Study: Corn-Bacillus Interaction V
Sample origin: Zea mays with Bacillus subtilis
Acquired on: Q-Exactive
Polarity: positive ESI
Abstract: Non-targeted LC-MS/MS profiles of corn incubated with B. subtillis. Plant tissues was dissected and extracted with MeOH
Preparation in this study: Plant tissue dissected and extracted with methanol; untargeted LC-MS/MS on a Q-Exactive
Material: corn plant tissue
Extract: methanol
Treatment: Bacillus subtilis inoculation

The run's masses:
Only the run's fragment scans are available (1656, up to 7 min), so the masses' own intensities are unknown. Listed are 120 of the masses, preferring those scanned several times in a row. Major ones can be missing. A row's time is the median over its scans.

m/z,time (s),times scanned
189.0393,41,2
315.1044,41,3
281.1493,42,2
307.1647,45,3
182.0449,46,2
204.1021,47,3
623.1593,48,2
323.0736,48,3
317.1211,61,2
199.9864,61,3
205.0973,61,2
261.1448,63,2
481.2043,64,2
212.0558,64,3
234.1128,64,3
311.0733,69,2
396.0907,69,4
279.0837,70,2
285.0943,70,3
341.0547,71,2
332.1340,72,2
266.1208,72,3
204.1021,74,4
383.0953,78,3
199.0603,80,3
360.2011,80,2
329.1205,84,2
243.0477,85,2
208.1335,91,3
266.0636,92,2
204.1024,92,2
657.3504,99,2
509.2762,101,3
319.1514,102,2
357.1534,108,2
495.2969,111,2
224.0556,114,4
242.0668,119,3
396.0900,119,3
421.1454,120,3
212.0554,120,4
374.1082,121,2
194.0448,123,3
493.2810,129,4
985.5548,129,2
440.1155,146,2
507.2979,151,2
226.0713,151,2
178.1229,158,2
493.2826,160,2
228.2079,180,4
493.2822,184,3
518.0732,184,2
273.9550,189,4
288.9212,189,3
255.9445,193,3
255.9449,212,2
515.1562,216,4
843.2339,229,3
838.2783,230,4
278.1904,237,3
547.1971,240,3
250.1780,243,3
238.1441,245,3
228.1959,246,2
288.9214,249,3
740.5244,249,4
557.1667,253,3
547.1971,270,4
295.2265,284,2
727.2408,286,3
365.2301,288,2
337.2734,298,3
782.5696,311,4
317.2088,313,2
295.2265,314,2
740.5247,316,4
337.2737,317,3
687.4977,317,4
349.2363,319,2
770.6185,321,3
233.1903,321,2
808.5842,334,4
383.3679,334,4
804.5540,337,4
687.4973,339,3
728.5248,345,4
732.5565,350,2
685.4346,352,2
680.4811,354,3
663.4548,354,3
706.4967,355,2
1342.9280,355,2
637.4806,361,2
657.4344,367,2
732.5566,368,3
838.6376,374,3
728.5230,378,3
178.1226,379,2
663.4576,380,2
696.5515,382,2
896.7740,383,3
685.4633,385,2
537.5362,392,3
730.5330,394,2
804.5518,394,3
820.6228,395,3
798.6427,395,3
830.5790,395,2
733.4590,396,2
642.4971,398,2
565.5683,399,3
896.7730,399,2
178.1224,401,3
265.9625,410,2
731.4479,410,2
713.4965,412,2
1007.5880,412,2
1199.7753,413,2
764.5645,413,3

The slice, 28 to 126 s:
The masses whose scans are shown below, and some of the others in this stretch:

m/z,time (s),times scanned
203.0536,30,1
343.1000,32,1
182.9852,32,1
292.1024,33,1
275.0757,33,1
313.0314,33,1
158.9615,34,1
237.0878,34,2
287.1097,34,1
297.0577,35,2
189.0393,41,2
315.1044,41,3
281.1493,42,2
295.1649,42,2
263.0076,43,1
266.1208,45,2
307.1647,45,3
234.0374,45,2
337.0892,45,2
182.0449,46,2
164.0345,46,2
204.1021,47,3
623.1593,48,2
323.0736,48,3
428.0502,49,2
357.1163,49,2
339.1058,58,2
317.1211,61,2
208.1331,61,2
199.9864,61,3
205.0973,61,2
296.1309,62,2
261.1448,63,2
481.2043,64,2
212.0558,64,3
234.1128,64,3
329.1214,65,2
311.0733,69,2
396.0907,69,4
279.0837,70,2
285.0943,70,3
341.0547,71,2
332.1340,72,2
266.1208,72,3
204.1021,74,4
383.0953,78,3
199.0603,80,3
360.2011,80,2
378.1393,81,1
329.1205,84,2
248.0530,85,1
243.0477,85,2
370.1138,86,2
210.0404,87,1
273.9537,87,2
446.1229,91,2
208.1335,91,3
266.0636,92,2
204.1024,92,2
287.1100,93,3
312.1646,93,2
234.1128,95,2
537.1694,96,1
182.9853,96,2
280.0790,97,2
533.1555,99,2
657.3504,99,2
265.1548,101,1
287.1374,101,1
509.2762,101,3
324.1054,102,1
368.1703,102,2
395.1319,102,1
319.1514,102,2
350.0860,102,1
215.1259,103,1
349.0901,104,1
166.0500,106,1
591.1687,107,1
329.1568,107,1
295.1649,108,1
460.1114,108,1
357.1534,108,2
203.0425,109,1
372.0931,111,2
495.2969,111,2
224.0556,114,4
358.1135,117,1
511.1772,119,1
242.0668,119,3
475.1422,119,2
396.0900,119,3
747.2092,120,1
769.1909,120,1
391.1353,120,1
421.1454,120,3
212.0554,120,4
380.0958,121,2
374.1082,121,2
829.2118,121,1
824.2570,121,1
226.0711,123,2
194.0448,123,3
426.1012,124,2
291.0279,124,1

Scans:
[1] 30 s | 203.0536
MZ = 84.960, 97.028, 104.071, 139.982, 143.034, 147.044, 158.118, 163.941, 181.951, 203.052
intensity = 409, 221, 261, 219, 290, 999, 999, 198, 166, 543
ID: Ion formula probably C6H12NaO6+. This scan alone may not settle the call. Some main peaks are unassigned, so the spectrum may be mixed.

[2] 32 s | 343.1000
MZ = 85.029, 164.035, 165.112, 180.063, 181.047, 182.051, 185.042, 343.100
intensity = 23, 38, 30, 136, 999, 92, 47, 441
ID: Assigned product ions: 185.042 C6H10NaO5+, 181.047 C7H10NaO4+. Ion formula probably C13H20NaO9+.

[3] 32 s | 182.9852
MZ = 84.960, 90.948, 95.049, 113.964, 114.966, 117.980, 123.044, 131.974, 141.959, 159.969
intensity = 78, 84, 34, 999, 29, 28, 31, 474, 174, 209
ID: Likely inorganic or metal-containing ion.

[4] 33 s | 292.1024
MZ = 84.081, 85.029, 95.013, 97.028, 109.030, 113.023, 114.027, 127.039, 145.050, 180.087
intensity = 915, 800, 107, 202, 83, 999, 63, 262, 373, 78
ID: Assigned product ions: 145.050 C6H9O4+, 127.039 C6H7O3+, 113.023 C5H5O3+, 97.028 C5H5O2+, 95.013 C5H3O2+, 85.029 C4H5O2+. Ion formula probably C11H18NO8+.

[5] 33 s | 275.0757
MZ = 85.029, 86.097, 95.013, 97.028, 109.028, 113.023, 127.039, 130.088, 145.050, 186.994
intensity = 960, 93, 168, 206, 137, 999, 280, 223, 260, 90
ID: C11H15O8+; most likely C11H14O8 as [M+H]+. No structure assigned.

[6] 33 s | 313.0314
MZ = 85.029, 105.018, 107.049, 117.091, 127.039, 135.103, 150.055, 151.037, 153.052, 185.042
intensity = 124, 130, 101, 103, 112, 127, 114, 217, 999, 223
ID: Comes out with scan 5, and together they fit one molecule, C11H14O8, as [M+H]+ there and [M+K]+ here. Without that clue: Low-mass fragments fit 127.039 C6H7O3+, 117.091 C6H13O2+, 107.049 C7H7O+, 105.018 C3H5O4+, 85.029 C4H5O2+.

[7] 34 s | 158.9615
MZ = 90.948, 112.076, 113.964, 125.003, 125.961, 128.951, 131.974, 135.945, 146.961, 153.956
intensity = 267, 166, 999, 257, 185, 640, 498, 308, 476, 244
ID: Likely salt cluster ion.

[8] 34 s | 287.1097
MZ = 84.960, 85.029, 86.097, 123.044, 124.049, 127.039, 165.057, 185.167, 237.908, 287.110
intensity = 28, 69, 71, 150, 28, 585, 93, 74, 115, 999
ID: Low-mass fragments fit 123.044 C7H7O2+.

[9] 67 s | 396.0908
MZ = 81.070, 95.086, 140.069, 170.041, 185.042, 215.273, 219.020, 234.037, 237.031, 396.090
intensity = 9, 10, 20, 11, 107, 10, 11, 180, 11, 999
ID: C15H19NNaO10+; most likely C15H19NO10 as [M+Na]+. No structure assigned.
Possible structures for C15H19NO10 [M+Na]+ (probability): DIMBOA + O-Hex, COc1ccc2c(c1)OC(OC1OC(CO)C(O)C(O)C1O)C(=O)N2O 22%; COC(=O)CC(C=CC(=O)O)=C(C#N)OC1OC(CO)C(O)C(O)C1O 8%; something else 70%

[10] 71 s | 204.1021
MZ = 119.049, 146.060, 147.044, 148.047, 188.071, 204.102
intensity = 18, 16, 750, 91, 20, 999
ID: The ion is C12H14NO2+.

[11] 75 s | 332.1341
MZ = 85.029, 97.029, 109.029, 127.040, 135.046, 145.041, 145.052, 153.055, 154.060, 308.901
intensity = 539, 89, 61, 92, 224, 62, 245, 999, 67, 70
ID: The ion is C14H22NO8+.

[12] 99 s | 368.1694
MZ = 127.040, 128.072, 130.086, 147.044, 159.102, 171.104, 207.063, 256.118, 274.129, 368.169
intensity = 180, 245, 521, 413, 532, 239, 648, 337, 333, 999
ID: Ion formula probably C18H26NO7+. This scan alone may not settle the call.

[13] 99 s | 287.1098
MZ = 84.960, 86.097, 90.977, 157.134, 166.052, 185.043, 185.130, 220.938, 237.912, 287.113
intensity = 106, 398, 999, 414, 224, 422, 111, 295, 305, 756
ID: Low-mass fragments fit 86.097 C5H12N+. Possible markers: 86.097 (leucine or isoleucine immonium).

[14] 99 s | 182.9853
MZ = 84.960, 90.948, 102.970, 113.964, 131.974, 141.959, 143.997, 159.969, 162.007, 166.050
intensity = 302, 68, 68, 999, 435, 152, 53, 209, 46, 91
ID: Likely inorganic or metal-containing ion.

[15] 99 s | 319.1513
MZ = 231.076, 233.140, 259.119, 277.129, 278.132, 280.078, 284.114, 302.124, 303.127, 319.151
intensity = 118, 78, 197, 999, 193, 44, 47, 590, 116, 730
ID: Assigned product ions: 302.124 C14H16N5O3+, 277.129 C13H17N4O3+, 259.119 C13H15N4O2+, 231.076 C12H11N2O3+. Ion formula probably C14H19N6O3+.

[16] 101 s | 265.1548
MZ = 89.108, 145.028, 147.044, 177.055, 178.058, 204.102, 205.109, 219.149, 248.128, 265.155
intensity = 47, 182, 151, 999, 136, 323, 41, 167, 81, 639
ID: Assigned ions: 248.128 C14H18NO3+, 177.055 C10H9O3+, 147.044 C9H7O2+, 145.028 C9H5O2+. Tentative: Feruloylputrescine (C14H20N2O3, [M+H]+), O(C)c1cc(C=CC(=O)NCCCCN)ccc1O, or a close isomer.

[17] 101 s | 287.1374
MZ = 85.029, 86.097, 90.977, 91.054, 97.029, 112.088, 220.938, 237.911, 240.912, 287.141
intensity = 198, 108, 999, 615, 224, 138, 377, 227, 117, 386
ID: Elutes with scan 16, and together they fit one molecule, C14H20N2O3, as [M+H]+ there and [M+Na]+ here. So this ion is probably C14H20N2NaO3+.

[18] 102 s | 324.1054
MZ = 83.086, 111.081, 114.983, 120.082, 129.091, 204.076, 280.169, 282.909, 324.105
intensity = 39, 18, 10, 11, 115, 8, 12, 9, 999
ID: C13H19NNaO7+; most likely C13H19NO7 as [M+Na]+. No structure assigned. This ion alone may not settle the call.

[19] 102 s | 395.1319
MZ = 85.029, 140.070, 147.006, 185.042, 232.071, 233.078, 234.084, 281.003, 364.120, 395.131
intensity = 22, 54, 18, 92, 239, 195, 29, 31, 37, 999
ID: Assigned ions: 233.078 C11H14NaO4+, 185.042 C6H10NaO5+, 85.029 C4H5O2+. [M+Na]+ of C17H24O9; probably Syringin, COc1cc(C=CCO)cc(OC)c1OC1OC(CO)C(O)C(O)C1O or a near isomer.

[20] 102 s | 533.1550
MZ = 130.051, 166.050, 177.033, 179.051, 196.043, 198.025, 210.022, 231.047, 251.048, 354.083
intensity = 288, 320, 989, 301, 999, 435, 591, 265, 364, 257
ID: Peaks explained: 210.022 C9H8NO3S+, 198.025 C4H8NO8+, 196.043 C9H10NO2S+, 166.050 C8H8NO3+. C20H29N4O11S+; most likely C20H28N4O11S as [M+H]+. No structure assigned.

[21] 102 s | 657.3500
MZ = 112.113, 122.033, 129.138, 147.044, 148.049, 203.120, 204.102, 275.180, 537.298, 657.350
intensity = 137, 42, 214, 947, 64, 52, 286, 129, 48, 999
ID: Assigned product ions: 537.298 C31H41N2O6+, 275.180 C21H23+, 204.102 C12H14NO2+, 147.044 C9H7O2+, 129.138 C7H17N2+. Ion formula probably C34H49N4O9+.
Possible structures for C34H48N4O9 [M+H]+ (probability): O=C1CC(c2ccc(O)cc2)NCCCNCCCCN(C(=O)C=Cc2ccc(OC3OC(CO)C(O)C(O)C3O)cc2)CCCN1 (in silico) 11%; O=C1CC(c2ccc(OC3OC(CO)C(O)C(O)C3O)cc2)NCCCNCCCCN(C(=O)C=Cc2ccc(O)cc2)CCCN1 (in silico) 3%; something else 86%

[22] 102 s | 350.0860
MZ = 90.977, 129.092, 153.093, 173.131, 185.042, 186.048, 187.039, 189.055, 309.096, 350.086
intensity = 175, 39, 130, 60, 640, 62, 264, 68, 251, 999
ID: C14H17NNaO8+; most likely C14H17NO8 as [M+Na]+. No structure assigned. This scan alone may not settle the call.

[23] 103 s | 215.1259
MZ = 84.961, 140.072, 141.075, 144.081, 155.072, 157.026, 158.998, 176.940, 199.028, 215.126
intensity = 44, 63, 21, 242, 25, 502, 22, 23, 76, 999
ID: Ion formula probably C9H20NaO4+. This ion alone may not settle the call.

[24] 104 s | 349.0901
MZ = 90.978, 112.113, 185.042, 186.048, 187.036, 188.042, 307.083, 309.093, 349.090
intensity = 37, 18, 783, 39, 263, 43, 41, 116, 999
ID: [M+Na]+ of C15H18O8; probably Coumaroyl Hexoside, O=C(C=Cc1ccc(O)cc1)OC1OC(CO)C(O)C(O)C1O or a near isomer. This scan alone may not settle the call.
Possible structures for C15H18O8 [M+Na]+ (probability): Coumaroyl Hexoside, O=C(C=Cc1ccc(O)cc1)OC1OC(CO)C(O)C(O)C1O 10%; O=C(O)C=Cc1ccc(OC2OC(CO)C(O)C(O)C2O)cc1 3%; something else 87%

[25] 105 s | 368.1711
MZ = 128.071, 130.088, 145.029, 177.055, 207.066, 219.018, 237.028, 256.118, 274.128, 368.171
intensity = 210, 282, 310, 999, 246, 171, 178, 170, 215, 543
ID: Ion formula probably C18H26NO7+. This scan alone may not settle the call.

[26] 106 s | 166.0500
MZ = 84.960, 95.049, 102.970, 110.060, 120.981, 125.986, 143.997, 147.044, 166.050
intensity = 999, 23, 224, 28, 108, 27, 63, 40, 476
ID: Ion formula probably C8H8NO3+. May be an in-source fragment. Some main peaks are unassigned, so the spectrum may be mixed.

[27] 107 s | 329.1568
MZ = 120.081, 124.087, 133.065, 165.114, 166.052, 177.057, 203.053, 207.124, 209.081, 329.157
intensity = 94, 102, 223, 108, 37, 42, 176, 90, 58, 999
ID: Low-mass fragments fit 165.114 C8H13N4+, 124.087 C6H10N3+, 120.081 C8H10N+. Possible markers: 120.081 (phenylalanine immonium).

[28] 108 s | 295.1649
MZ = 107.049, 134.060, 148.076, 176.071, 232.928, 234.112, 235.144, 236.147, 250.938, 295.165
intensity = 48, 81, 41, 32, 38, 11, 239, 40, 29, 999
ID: Tentatively H-Tyr-Leu-OH, CC(C)CC(NC(=O)C(N)Cc1ccc(O)cc1)C(=O)O or a related isomer (C15H22N2O4, [M+H]+). This scan alone may not settle the call.
Possible structures for C15H22N2O4 [M+H]+ (probability): H-Tyr-Leu-OH, CC(C)CC(NC(=O)C(N)Cc1ccc(O)cc1)C(=O)O 5%; H-Tyr-Ile-OH, CCC(C)C(NC(=O)C(N)Cc1ccc(O)cc1)C(=O)O 4%; CCCCC(NC(=O)C(N)Cc1ccc(O)cc1)C(=O)O 3%; something else 88%

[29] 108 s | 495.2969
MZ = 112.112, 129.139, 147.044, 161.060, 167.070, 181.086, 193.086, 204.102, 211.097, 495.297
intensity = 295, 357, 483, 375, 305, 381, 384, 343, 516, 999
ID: Tentatively O=C1CC(c2ccc(O)cc2)NCCCNCCCCN(C(=O)C=Cc2ccc(O)cc2)CCCN1 or a related isomer (C28H38N4O4, [M+H]+).
Possible structures for C28H38N4O4 [M+H]+ (probability): O=C1CC(c2ccc(O)cc2)NCCCNCCCCN(C(=O)C=Cc2ccc(O)cc2)CCCN1 29%; something else 71%

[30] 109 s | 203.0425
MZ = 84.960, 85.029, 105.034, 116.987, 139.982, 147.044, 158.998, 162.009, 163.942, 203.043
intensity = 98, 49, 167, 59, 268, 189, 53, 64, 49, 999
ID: Likely inorganic or metal-containing ion. This scan alone may not settle the call.

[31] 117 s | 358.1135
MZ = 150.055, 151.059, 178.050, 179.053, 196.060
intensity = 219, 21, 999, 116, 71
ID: [M+H]+ of C15H19NO9; probably HMBOA + O-Hex, COc1ccc2c(c1)OC(OC1OC(CO)C(O)C(O)C1O)C(=O)N2 or a near isomer.

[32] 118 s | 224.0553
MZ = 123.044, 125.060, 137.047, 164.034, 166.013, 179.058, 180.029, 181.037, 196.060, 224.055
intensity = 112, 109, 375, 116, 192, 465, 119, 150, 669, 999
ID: Fragments: 196.060 C9H10NO4+, 180.029 C8H6NO4+, 166.013 C7H4NO4+, 164.034 C8H6NO3+, 125.060 C7H9O2+, 123.044 C7H7O2+. The ion is C10H10NO5+.

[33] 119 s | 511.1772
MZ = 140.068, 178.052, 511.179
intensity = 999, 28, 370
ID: Ion formula probably C22H32NaO12+. This ion alone may not settle the call. Some main peaks are unassigned, so the spectrum may be mixed.

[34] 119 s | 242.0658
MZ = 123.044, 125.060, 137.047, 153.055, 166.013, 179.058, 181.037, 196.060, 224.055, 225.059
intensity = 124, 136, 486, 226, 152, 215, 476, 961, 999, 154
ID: The ion is C10H12NO6+.

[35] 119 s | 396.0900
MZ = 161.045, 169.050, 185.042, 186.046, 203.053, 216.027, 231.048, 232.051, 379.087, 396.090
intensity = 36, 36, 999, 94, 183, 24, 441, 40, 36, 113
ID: [M+Na]+ of C15H19NO10; probably DIMBOA + O-Hex, COc1ccc2c(c1)OC(OC1OC(CO)C(O)C(O)C1O)C(=O)N2O or a near isomer.

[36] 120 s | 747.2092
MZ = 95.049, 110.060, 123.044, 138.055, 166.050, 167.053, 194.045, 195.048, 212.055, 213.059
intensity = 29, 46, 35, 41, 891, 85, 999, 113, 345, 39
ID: Fragment formulas: 212.055 C9H10NO5+, 194.045 C9H8NO4+, 166.050 C8H8NO3+. Ion formula probably C30H39N2O20+. Class: Organooxygen compounds.

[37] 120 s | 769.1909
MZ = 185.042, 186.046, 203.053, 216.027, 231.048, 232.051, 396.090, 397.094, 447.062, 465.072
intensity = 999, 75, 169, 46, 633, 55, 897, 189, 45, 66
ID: Comes out with scan 35, and the two masses fit one molecule, C15H19NO10, as [M+Na]+ there and [2M+Na]+ here. That would make the ion C30H38N2NaO20+.

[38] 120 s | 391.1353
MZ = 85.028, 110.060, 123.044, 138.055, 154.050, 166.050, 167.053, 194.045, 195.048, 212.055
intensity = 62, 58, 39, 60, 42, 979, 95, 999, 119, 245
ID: Elutes with scan 35, and the two masses fit one molecule, C15H19NO10, as [M+Na]+ there and [M+NH4]+ here. DIMBOA + O-Hex, COc1ccc2c(c1)OC(OC1OC(CO)C(O)C(O)C1O)C(=O)N2O or a close isomer (C15H19NO10, [M+NH4]+).

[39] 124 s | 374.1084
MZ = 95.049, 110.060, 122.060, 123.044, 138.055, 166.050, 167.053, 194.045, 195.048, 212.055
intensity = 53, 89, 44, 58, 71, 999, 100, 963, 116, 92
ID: Comes out with scan 35, and together they fit one molecule, C15H19NO10, as [M+Na]+ there and [M+H]+ here. The precursor loses C6H10O5 (an anhydrohexose) to 212.055, C6H12O6 (a hexose) to 194.045. Formula C15H19NO10, ion [M+H]+. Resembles DIMBOA + O-Hex (COc1ccc2c(c1)OC(OC1OC(CO)C(O)C(O)C1O)C(=O)N2O) but not peak for peak; possibly an isomer.

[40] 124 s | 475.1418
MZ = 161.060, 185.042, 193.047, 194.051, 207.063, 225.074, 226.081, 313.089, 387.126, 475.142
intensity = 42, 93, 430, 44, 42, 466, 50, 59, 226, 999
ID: Peaks explained: 387.126 C15H24NaO10+, 225.074 C9H14NaO5+, 193.047 C8H10NaO4+, 185.042 C6H10NaO5+. C18H28NaO13+; most likely C18H28O13 as [M+Na]+. No structure assigned.

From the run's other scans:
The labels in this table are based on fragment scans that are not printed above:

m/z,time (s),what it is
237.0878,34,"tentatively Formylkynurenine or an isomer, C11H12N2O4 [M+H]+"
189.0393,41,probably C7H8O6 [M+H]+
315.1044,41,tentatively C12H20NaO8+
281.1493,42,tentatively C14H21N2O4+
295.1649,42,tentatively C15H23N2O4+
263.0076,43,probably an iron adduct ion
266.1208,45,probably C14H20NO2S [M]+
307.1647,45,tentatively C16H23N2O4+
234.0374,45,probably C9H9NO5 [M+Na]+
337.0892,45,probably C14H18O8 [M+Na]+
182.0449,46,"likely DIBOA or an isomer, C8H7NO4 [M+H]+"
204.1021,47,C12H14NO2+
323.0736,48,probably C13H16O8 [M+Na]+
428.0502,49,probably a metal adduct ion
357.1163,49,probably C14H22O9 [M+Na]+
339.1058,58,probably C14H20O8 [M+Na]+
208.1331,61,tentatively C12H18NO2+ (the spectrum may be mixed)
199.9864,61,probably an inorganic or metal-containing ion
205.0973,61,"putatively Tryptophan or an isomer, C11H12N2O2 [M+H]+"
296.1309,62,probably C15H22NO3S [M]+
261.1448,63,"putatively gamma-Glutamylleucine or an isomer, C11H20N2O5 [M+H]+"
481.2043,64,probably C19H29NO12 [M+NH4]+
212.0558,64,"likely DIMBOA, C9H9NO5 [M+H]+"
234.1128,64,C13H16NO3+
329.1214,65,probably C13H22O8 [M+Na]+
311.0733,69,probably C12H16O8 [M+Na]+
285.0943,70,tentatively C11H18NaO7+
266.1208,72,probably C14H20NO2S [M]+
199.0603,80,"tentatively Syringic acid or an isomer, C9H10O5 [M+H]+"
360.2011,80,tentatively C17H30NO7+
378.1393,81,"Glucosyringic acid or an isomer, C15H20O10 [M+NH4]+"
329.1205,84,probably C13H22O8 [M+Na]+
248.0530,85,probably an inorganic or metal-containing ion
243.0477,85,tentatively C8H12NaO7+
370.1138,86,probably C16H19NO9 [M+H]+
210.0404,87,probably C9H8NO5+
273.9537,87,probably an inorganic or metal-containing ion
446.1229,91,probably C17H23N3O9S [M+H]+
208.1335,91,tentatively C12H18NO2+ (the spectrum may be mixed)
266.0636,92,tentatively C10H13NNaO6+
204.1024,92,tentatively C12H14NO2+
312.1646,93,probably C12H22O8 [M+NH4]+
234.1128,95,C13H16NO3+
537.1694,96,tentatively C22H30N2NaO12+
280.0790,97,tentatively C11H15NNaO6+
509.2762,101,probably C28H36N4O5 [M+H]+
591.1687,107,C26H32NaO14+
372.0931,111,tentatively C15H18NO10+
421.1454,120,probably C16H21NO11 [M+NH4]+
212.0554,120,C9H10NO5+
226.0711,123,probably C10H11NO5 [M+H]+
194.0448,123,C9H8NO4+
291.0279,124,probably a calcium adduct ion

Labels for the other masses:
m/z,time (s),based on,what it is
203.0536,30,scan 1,tentatively C6H12NaO6+ (the spectrum may be mixed)
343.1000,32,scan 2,tentatively C13H20NaO9+
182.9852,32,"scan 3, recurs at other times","probably an inorganic or metal-containing ion (perhaps background, or a peak's tail)"
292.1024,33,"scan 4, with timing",probably [M+NH4]+ of the molecule that gives 275.0757 (C11H14O8)
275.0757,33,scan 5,probably C11H14O8 [M+H]+
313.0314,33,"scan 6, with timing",probably [M+K]+ of the molecule that gives 275.0757 (C11H14O8)
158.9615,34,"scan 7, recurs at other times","probably a salt cluster ion (perhaps background, or a peak's tail)"
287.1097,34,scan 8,unknown
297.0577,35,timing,probably [M+Na]+ of the molecule that gives 275.0757 (C11H14O8)
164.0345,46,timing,probably [M+H-H2O]+ of the molecule that gives 182.0449 (likely DIBOA or an isomer)
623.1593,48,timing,probably [2M+Na]+ of the molecule that gives 323.0736 (C13H16O8)
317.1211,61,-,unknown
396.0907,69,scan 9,probably C15H19NO10 [M+Na]+
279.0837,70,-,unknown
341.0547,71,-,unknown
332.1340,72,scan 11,C14H22NO8+
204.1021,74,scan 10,C12H14NO2+
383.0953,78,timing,probably [M+Na]+ of the molecule that gives 378.1393 (Glucosyringic acid or an isomer)
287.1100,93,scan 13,unknown
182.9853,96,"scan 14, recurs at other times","probably an inorganic or metal-containing ion (perhaps background, or a peak's tail)"
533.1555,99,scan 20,probably C20H28N4O11S [M+H]+
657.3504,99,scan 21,tentatively C34H49N4O9+
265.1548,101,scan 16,"tentatively Feruloylputrescine or an isomer, C14H20N2O3 [M+H]+"
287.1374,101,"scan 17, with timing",probably [M+Na]+ of the molecule that gives 265.1548 (tentatively Feruloylputrescine or an isomer)
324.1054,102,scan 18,probably C13H19NO7 [M+Na]+
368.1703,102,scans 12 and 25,tentatively C18H26NO7+
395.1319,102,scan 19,"likely Syringin or an isomer, C17H24O9 [M+Na]+"
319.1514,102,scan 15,tentatively C14H19N6O3+
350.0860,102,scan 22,probably C14H17NO8 [M+Na]+
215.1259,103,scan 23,tentatively C9H20NaO4+
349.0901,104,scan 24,"likely Coumaroyl Hexoside or an isomer, C15H18O8 [M+Na]+"
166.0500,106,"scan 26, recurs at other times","tentatively C8H8NO3+ (the spectrum may be mixed) (perhaps background, or a peak's tail)"
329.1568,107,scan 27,unknown
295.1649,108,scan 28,"tentatively H-Tyr-Leu-OH or an isomer, C15H22N2O4 [M+H]+"
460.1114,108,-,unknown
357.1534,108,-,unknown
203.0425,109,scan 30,probably an inorganic or metal-containing ion
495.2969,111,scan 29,"tentatively O=C1CC(c2ccc(O)cc2)NCCCNCCCCN(C(=O)C=Cc2ccc(O)cc2)CCCN1 or an isomer, C28H38N4O4 [M+H]+"
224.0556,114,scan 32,C10H10NO5+
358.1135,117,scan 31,"likely HMBOA + O-Hex or an isomer, C15H19NO9 [M+H]+"
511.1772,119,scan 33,tentatively C22H32NaO12+ (the spectrum may be mixed)
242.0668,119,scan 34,C10H12NO6+
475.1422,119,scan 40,probably C18H28O13 [M+Na]+
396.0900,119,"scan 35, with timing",probably [M+Na]+ of the molecule that gives 391.1353 (DIMBOA + O-Hex or an isomer)
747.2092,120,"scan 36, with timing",probably [2M+H]+ of the molecule that gives 391.1353 (DIMBOA + O-Hex or an isomer)
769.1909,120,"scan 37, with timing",probably [2M+Na]+ of the molecule that gives 391.1353 (DIMBOA + O-Hex or an isomer)
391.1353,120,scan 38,"DIMBOA + O-Hex or an isomer, C15H19NO10 [M+NH4]+"
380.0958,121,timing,probably [M+Na]+ of the molecule that gives 358.1135 (likely HMBOA + O-Hex or an isomer)
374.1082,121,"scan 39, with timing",probably [M+H]+ of the molecule that gives 391.1353 (DIMBOA + O-Hex or an isomer)
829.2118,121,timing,probably [2M+Na]+ of the molecule that gives 421.1454 (C16H21NO11)
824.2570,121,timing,probably [2M+NH4]+ of the molecule that gives 421.1454 (C16H21NO11)
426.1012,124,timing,probably [M+Na]+ of the molecule that gives 421.1454 (C16H21NO11)

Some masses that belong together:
- At 33 s, 4 masses probably come from one molecule, C11H14O8: 275.0757 [M+H]+, 297.0577 [M+Na]+, 292.1024 [M+NH4]+ and 313.0314 [M+K]+.
- At 46 s, 2 masses probably come from one molecule, likely DIBOA or an isomer (C8H7NO4): 182.0449 [M+H]+ and 164.0345 [M+H-H2O]+.
- At 48 s, 2 masses probably come from one molecule, C13H16O8: 323.0736 [M+Na]+ and 623.1593 [2M+Na]+.
- At 81 s, 2 masses probably come from one molecule, Glucosyringic acid or an isomer (C15H20O10): 378.1393 [M+NH4]+ and 383.0953 [M+Na]+.
- At 101 s, 2 masses probably come from one molecule, tentatively Feruloylputrescine or an isomer (C14H20N2O3): 265.1548 [M+H]+ and 287.1374 [M+Na]+.
- At 117 s, 2 masses probably come from one molecule, likely HMBOA + O-Hex or an isomer (C15H19NO9): 358.1135 [M+H]+ and 380.0958 [M+Na]+.
- At 120 s, 5 masses probably come from one molecule, DIMBOA + O-Hex or an isomer (C15H19NO10): 391.1353 [M+NH4]+, 374.1082 [M+H]+, 396.0900 [M+Na]+, 747.2092 [2M+H]+ and 769.1909 [2M+Na]+.
- At 120 s, 4 masses probably come from one molecule, C16H21NO11: 421.1454 [M+NH4]+, 426.1012 [M+Na]+, 829.2118 [2M+Na]+ and 824.2570 [2M+NH4]+.